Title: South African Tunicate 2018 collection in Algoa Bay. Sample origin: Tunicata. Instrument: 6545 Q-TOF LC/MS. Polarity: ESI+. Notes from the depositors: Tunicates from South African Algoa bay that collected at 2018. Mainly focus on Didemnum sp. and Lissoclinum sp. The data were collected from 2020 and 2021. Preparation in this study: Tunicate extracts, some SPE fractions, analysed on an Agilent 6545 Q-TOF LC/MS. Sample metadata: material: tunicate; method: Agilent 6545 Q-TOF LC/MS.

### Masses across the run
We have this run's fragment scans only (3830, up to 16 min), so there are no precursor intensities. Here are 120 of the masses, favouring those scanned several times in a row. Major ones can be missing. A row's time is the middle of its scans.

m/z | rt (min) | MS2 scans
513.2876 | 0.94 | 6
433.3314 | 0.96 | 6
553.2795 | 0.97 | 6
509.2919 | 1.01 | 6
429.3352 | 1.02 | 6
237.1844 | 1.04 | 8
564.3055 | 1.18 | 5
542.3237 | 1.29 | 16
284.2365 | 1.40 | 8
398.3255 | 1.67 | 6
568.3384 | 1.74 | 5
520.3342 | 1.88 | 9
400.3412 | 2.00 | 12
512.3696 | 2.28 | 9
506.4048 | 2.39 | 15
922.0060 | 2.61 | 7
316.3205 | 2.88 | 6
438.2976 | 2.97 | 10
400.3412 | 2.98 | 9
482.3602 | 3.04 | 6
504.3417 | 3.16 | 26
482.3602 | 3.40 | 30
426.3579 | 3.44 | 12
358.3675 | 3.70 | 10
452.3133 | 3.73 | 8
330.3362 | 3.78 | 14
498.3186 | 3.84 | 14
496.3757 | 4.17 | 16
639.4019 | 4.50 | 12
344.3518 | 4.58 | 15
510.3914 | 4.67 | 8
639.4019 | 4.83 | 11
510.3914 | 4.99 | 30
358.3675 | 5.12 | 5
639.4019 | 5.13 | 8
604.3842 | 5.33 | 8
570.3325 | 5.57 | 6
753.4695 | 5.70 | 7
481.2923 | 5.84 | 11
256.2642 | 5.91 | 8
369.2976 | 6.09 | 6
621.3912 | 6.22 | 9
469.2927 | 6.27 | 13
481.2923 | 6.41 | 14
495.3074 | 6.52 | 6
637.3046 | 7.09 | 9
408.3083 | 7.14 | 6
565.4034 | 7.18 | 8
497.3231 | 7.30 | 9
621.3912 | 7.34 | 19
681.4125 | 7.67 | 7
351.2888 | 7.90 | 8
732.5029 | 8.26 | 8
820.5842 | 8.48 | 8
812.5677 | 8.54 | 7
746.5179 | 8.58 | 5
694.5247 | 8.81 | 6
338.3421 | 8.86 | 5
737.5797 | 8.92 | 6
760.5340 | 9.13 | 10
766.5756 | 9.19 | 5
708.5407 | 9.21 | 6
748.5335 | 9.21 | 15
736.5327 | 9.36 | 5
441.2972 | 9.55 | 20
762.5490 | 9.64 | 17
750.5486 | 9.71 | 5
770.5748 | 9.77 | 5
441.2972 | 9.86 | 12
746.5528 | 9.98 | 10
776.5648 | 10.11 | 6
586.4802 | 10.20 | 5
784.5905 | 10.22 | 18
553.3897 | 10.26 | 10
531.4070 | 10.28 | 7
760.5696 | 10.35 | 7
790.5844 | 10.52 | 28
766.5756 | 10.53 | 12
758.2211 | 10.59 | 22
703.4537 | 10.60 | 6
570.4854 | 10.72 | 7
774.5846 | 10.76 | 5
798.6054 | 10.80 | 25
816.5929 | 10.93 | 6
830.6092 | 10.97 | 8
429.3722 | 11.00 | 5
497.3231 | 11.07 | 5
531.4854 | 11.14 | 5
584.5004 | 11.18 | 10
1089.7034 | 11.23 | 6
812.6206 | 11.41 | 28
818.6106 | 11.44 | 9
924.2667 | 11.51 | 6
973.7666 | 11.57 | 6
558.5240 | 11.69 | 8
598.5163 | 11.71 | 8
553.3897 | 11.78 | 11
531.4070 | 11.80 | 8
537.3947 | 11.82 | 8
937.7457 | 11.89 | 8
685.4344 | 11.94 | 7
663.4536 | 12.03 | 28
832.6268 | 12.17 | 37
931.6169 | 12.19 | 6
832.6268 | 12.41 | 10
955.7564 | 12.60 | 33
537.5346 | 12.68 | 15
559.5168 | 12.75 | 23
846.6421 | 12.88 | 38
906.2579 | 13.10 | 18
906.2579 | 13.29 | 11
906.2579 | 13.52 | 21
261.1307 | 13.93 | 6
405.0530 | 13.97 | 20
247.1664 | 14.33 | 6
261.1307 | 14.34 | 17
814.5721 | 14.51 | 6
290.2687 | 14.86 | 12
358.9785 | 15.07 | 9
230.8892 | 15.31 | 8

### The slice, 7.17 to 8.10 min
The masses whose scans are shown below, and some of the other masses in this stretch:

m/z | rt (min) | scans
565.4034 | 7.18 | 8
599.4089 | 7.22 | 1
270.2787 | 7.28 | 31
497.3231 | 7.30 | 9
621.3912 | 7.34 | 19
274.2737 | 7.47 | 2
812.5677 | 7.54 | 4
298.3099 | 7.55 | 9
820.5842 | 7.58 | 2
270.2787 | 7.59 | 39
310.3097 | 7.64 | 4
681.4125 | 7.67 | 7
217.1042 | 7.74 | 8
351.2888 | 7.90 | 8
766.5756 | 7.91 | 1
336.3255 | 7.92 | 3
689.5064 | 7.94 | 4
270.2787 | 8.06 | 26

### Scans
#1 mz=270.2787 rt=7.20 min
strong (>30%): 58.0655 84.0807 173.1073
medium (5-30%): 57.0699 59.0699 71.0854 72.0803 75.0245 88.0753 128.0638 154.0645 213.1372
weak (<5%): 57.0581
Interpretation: Ion formula C17H36NO+; adduct and structure open.
Peak formulas, by exact mass: m/z 57.0699 C4H9+; m/z 58.0655 C3H8N+; m/z 71.0854 C5H11+; m/z 72.0803 C4H10N+; m/z 84.0807 C5H10N+; m/z 88.0753 C4H10NO+

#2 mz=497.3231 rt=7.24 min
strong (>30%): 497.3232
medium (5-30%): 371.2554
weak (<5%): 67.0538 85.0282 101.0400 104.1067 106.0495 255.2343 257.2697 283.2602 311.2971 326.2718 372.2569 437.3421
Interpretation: C29H46NaO5+; most likely C29H46O5 as [M+Na]+. No structure assigned. A better scan would help confirm this.
Peak formulas, by exact mass: m/z 67.0538 C5H7+; m/z 85.0282 C4H5O2+; m/z 371.2554 C22H36NaO3+; m/z 497.3232 C29H46NaO5+ precursor

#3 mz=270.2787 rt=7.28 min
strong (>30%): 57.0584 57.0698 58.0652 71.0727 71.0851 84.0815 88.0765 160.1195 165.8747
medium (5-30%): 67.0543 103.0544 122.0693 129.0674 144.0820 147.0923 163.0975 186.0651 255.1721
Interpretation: C17H36NO+; most likely C17H35NO as [M+H]+. No structure assigned.
Peak formulas, by exact mass: m/z 57.0698 C4H9+; m/z 58.0652 C3H8N+; m/z 67.0543 C5H7+; m/z 71.0851 C5H11+; m/z 84.0815 C5H10N+; m/z 88.0765 C4H10NO+
Candidates for C17H35NO [M+H]+, with the chance of each: 0.20 4-tridecylmorpholine, CCCCCCCCCCCCCN1CCOCC1; 0.04 4-(11-methyldodecyl)morpholine, CC(C)CCCCCCCCCCN1CCOCC1; 0.03 4-(10-methyldodecyl)morpholine, CCC(C)CCCCCCCCCN1CCOCC1; 0.73 not listed

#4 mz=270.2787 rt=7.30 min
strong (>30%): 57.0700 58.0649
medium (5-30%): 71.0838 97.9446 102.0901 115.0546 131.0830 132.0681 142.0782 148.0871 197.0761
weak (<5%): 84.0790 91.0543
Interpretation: C17H36NO+; most likely C17H35NO as [M+H]+. No structure assigned.
Peak formulas, by exact mass: m/z 57.0700 C4H9+; m/z 58.0649 C3H8N+
Candidates for C17H35NO [M+H]+, with the chance of each: 0.38 4-tridecylmorpholine, CCCCCCCCCCCCCN1CCOCC1; 0.62 not listed

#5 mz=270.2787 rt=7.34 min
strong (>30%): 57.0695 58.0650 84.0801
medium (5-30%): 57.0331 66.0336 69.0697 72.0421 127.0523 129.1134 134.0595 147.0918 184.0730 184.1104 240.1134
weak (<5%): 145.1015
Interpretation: Ion formula C17H36NO+; adduct and structure open.
Peak formulas, by exact mass: m/z 57.0331 C3H5O+; m/z 57.0695 C4H9+; m/z 58.0650 C3H8N+; m/z 69.0697 C5H9+; m/z 84.0801 C5H10N+

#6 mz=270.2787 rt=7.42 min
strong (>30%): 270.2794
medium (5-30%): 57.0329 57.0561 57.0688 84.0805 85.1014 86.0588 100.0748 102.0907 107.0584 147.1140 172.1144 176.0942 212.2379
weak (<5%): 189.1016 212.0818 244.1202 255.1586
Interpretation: C17H36NO+; most likely C17H35NO as [M+H]+. No structure assigned.

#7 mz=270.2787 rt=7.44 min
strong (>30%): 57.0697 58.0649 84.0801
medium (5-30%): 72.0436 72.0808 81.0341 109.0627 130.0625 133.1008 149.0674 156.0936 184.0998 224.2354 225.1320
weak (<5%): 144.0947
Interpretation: Ion formula C17H36NO+; adduct and structure open.
Peak formulas, by exact mass: m/z 57.0697 C4H9+; m/z 58.0649 C3H8N+; m/z 72.0436 C3H6NO+; m/z 72.0808 C4H10N+; m/z 84.0801 C5H10N+
Candidates for C17H35NO [M+H]+, with the chance of each: 0.14 Capsi-amide, CC(=O)NCCCCCCCCCCCCC(C)C; 0.86 not listed

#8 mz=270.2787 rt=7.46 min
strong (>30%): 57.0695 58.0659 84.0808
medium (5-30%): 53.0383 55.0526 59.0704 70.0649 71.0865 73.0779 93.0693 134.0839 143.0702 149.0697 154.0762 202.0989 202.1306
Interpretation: Ion formula C17H36NO+; adduct and structure open.
Peak formulas, by exact mass: m/z 53.0383 C4H5+; m/z 57.0695 C4H9+; m/z 58.0659 C3H8N+; m/z 70.0649 C4H8N+; m/z 84.0808 C5H10N+; m/z 93.0693 C7H9+

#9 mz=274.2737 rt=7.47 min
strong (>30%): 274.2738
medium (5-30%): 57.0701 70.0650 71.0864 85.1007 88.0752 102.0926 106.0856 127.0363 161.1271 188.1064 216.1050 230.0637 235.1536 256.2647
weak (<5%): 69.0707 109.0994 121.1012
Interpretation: Tentatively Lauryldiethanolamine, CCCCCCCCCCCCN(CCO)CCO or a related isomer (C16H35NO2, [M+H]+).
Peak formulas, by exact mass: m/z 57.0701 C4H9+; m/z 69.0707 C5H9+; m/z 70.0650 C4H8N+; m/z 71.0864 C5H11+; m/z 85.1007 C6H13+; m/z 88.0752 C4H10NO+; m/z 106.0856 C4H12NO2+; m/z 121.1012 C9H13+; m/z 256.2647 C16H34NO+ loss of H2O; m/z 274.2738 C16H36NO2+ precursor
Candidates, with the chance of each: 0.44 Lauryldiethanolamine, CCCCCCCCCCCCN(CCO)CCO as [M+H]+; 0.07 Palmitic acid, CCCCCCCCCCCCCCCC(=O)O as [M+NH4]+; 0.06 Methyl pentadecanoate, CCCCCCCCCCCCCCC(=O)OC as [M+NH4]+; 0.43 not listed

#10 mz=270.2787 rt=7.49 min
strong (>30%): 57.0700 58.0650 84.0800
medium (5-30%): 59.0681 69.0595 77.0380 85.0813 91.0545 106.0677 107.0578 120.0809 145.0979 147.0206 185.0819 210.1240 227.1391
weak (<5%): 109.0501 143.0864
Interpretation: Ion formula C17H36NO+; adduct and structure open.
Peak formulas, by exact mass: m/z 57.0700 C4H9+; m/z 58.0650 C3H8N+; m/z 84.0800 C5H10N+

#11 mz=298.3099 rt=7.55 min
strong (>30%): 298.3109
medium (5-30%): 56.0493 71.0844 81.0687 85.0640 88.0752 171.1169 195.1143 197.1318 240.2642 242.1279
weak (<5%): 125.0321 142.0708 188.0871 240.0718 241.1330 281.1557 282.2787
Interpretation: Best ion formula, uncertain: C19H40NO+.

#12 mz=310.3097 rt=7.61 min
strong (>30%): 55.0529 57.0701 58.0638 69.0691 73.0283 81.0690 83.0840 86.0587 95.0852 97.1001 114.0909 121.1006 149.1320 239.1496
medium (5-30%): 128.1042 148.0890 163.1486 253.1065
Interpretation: Probably FA 20:1 amide, C20H39NO, as [M+H]+.

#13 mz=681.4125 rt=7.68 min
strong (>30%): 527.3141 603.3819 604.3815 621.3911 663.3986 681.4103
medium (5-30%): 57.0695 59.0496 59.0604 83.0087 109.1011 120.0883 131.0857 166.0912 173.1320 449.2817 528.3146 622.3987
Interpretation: Best ion formula, uncertain: C42H58NaO6+. The call may need more than this one scan.
Peak formulas, by exact mass: m/z 57.0695 C4H9+; m/z 59.0496 C3H7O+; m/z 109.1011 C8H13+; m/z 131.0857 C10H11+; m/z 173.1320 C13H17+; m/z 621.3911 C40H54NaO4+ loss of C2H4O2; m/z 663.3986 C42H56NaO5+ loss of H2O; m/z 681.4103 C42H58NaO6+ precursor
Candidates for C42H58O6 [M+Na]+, with the chance of each: 0.40 Fucoxanthin, CC(=O)OC1CC(C)(C)C(=C=CC(C)=CC=CC(C)=CC=CC=C(C)C=CC=C(C)C(=O)CC23OC2(C)CC(O)CC3(C)C)C(C)(O)C1; 0.03 CC(=O)OC1CC(C)(C)C2(C=CC(C)=CC=CC(C)=CC=CC=C(C)C=CC=C(C)C(=O)CC34OC3(C)CC(O)CC4(C)C)OC2(C)C1; 0.57 not listed

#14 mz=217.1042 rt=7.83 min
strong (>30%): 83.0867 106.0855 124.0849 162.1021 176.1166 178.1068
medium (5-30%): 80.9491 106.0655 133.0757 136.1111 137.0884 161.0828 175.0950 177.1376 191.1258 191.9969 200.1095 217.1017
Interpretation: Small ions: 162.1021 C9H12N3+, 133.0757 C8H9N2+, 106.0855 C4H12NO2+. No formula scored well. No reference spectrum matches.

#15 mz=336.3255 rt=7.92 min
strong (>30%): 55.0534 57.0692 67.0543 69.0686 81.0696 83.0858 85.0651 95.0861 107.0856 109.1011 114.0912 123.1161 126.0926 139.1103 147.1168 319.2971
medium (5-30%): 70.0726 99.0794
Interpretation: Tentatively the lipid FA 22:2 amide (C22H41NO, [M+H]+).
Peak formulas, by exact mass: m/z 55.0534 C4H7+; m/z 57.0692 C4H9+; m/z 67.0543 C5H7+; m/z 81.0696 C6H9+; m/z 83.0858 C6H11+; m/z 85.0651 C5H9O+; m/z 95.0861 C7H11+; m/z 107.0856 C8H11+; m/z 109.1011 C8H13+; m/z 114.0912 C6H12NO+; m/z 123.1161 C9H15+; m/z 147.1168 C11H15+

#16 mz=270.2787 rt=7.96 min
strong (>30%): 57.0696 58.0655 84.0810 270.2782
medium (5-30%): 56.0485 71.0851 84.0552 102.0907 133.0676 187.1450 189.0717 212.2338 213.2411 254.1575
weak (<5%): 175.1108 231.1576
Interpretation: C17H36NO+; most likely C17H36NO as [M]+. No structure assigned.
Peak formulas, by exact mass: m/z 56.0485 C3H6N+; m/z 57.0696 C4H9+; m/z 58.0655 C3H8N+; m/z 71.0851 C5H11+; m/z 84.0810 C5H10N+; m/z 102.0907 C5H12NO+; m/z 270.2782 C17H36NO+ precursor
Candidates for C17H36NO [M]+, with the chance of each: 0.27 dodecyl-[(E)-3-hydroxyprop-1-enyl]-dimethylazanium, CCCCCCCCCCCC[N+](C)(C)C=CCO; 0.10 dodecyl-dimethyl-(oxiran-2-ylmethyl)azanium, CCCCCCCCCCCC[N+](C)(C)CC1CO1; 0.04 dodecyl-dimethyl-(2-oxopropyl)azanium, CCCCCCCCCCCC[N+](C)(C)CC(C)=O; 0.59 not listed

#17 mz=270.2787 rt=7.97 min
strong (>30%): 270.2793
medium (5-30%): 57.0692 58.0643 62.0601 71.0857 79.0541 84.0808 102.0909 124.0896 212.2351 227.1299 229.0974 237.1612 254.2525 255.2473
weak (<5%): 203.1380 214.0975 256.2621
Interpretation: Best ion formula, uncertain: C17H36NO+.
Peak formulas, by exact mass: m/z 57.0692 C4H9+; m/z 58.0643 C3H8N+; m/z 62.0601 C2H8NO+; m/z 71.0857 C5H11+; m/z 79.0541 C6H7+; m/z 84.0808 C5H10N+; m/z 102.0909 C5H12NO+; m/z 256.2621 C16H34NO+ loss of CH2; m/z 270.2793 C17H36NO+ precursor

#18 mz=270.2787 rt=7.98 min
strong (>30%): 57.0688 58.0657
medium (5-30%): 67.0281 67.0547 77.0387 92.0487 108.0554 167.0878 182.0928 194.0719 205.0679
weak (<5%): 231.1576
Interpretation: Ion formula C17H36NO+; adduct and structure open. A better scan would help confirm this.

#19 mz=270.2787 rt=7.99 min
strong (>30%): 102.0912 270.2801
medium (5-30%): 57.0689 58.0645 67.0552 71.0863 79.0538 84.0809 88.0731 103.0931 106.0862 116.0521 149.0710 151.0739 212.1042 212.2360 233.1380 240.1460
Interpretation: Best ion formula, uncertain: C17H36NO+.
Peak formulas, by exact mass: m/z 57.0689 C4H9+; m/z 58.0645 C3H8N+; m/z 67.0552 C5H7+; m/z 71.0863 C5H11+; m/z 79.0538 C6H7+; m/z 84.0809 C5H10N+; m/z 102.0912 C5H12NO+; m/z 212.2360 C14H30N+ loss of C3H6O; m/z 270.2801 C17H36NO+ precursor

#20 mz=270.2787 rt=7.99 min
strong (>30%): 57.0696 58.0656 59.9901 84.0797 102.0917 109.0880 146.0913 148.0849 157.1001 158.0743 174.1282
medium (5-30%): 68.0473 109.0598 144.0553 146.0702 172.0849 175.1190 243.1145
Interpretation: Best ion formula, uncertain: C17H36NO+. Much of the strong signal is not assigned to this ion.

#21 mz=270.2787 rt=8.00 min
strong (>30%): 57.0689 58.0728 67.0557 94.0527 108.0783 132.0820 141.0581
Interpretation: Ion formula C17H36NO+; adduct and structure open. A better scan would help confirm this.

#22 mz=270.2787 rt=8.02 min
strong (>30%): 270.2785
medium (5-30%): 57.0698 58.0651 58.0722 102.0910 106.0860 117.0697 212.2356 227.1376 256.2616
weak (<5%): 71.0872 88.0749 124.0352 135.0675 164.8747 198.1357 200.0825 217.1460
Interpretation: Best ion formula, uncertain: C17H36NO+.

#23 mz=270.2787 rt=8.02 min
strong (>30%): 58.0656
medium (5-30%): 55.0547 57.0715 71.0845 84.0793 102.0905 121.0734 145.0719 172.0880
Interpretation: Ion formula C17H36NO+; adduct and structure open. A better scan would help confirm this.
Peak formulas, by exact mass: m/z 55.0547 C4H7+; m/z 58.0656 C3H8N+; m/z 71.0845 C5H11+; m/z 102.0905 C5H12NO+

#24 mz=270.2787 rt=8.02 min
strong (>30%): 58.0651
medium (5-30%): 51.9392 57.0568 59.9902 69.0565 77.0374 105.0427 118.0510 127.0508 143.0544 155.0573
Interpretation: C17H36NO+; most likely C17H36NO as [M]+. No structure assigned. A better scan would help confirm this.
Peak formulas, by exact mass: m/z 58.0651 C3H8N+
Candidates for C17H36NO [M]+, with the chance of each: 0.24 dodecyl-[(E)-3-hydroxyprop-1-enyl]-dimethylazanium, CCCCCCCCCCCC[N+](C)(C)C=CCO; 0.09 dodecyl-dimethyl-(oxiran-2-ylmethyl)azanium, CCCCCCCCCCCC[N+](C)(C)CC1CO1; 0.03 dodecyl-dimethyl-(2-oxopropyl)azanium, CCCCCCCCCCCC[N+](C)(C)CC(C)=O; 0.64 not listed

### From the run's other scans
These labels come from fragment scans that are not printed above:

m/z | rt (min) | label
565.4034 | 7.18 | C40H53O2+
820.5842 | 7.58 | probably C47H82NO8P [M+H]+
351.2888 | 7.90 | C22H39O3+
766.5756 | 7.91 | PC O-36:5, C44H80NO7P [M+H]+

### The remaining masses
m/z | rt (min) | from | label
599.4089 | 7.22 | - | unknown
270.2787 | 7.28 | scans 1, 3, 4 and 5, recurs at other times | probably C17H35NO [M+H]+ (perhaps background, or a peak's tail)
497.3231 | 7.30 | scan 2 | probably C29H46O5 [M+Na]+
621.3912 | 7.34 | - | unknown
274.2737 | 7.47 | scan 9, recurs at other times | tentatively Lauryldiethanolamine or an isomer, C16H35NO2 [M+H]+, usually a lab contaminant (perhaps background, or a peak's tail)
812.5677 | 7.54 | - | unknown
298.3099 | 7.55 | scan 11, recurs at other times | tentatively C19H40NO+ (perhaps background, or a peak's tail)
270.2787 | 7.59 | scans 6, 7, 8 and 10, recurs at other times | probably C17H35NO [M+H]+ (perhaps background, or a peak's tail)
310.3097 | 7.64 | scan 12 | likely FA 20:1 amide, C20H39NO [M+H]+
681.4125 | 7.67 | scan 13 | tentatively C42H58NaO6+
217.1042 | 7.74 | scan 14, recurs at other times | unknown (perhaps background, or a peak's tail)
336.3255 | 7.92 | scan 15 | tentatively FA 22:2 amide, C22H41NO [M+H]+, usually a lab contaminant
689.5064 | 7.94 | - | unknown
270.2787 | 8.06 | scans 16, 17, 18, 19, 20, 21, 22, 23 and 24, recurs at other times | probably C17H36NO [M]+ (perhaps background, or a peak's tail)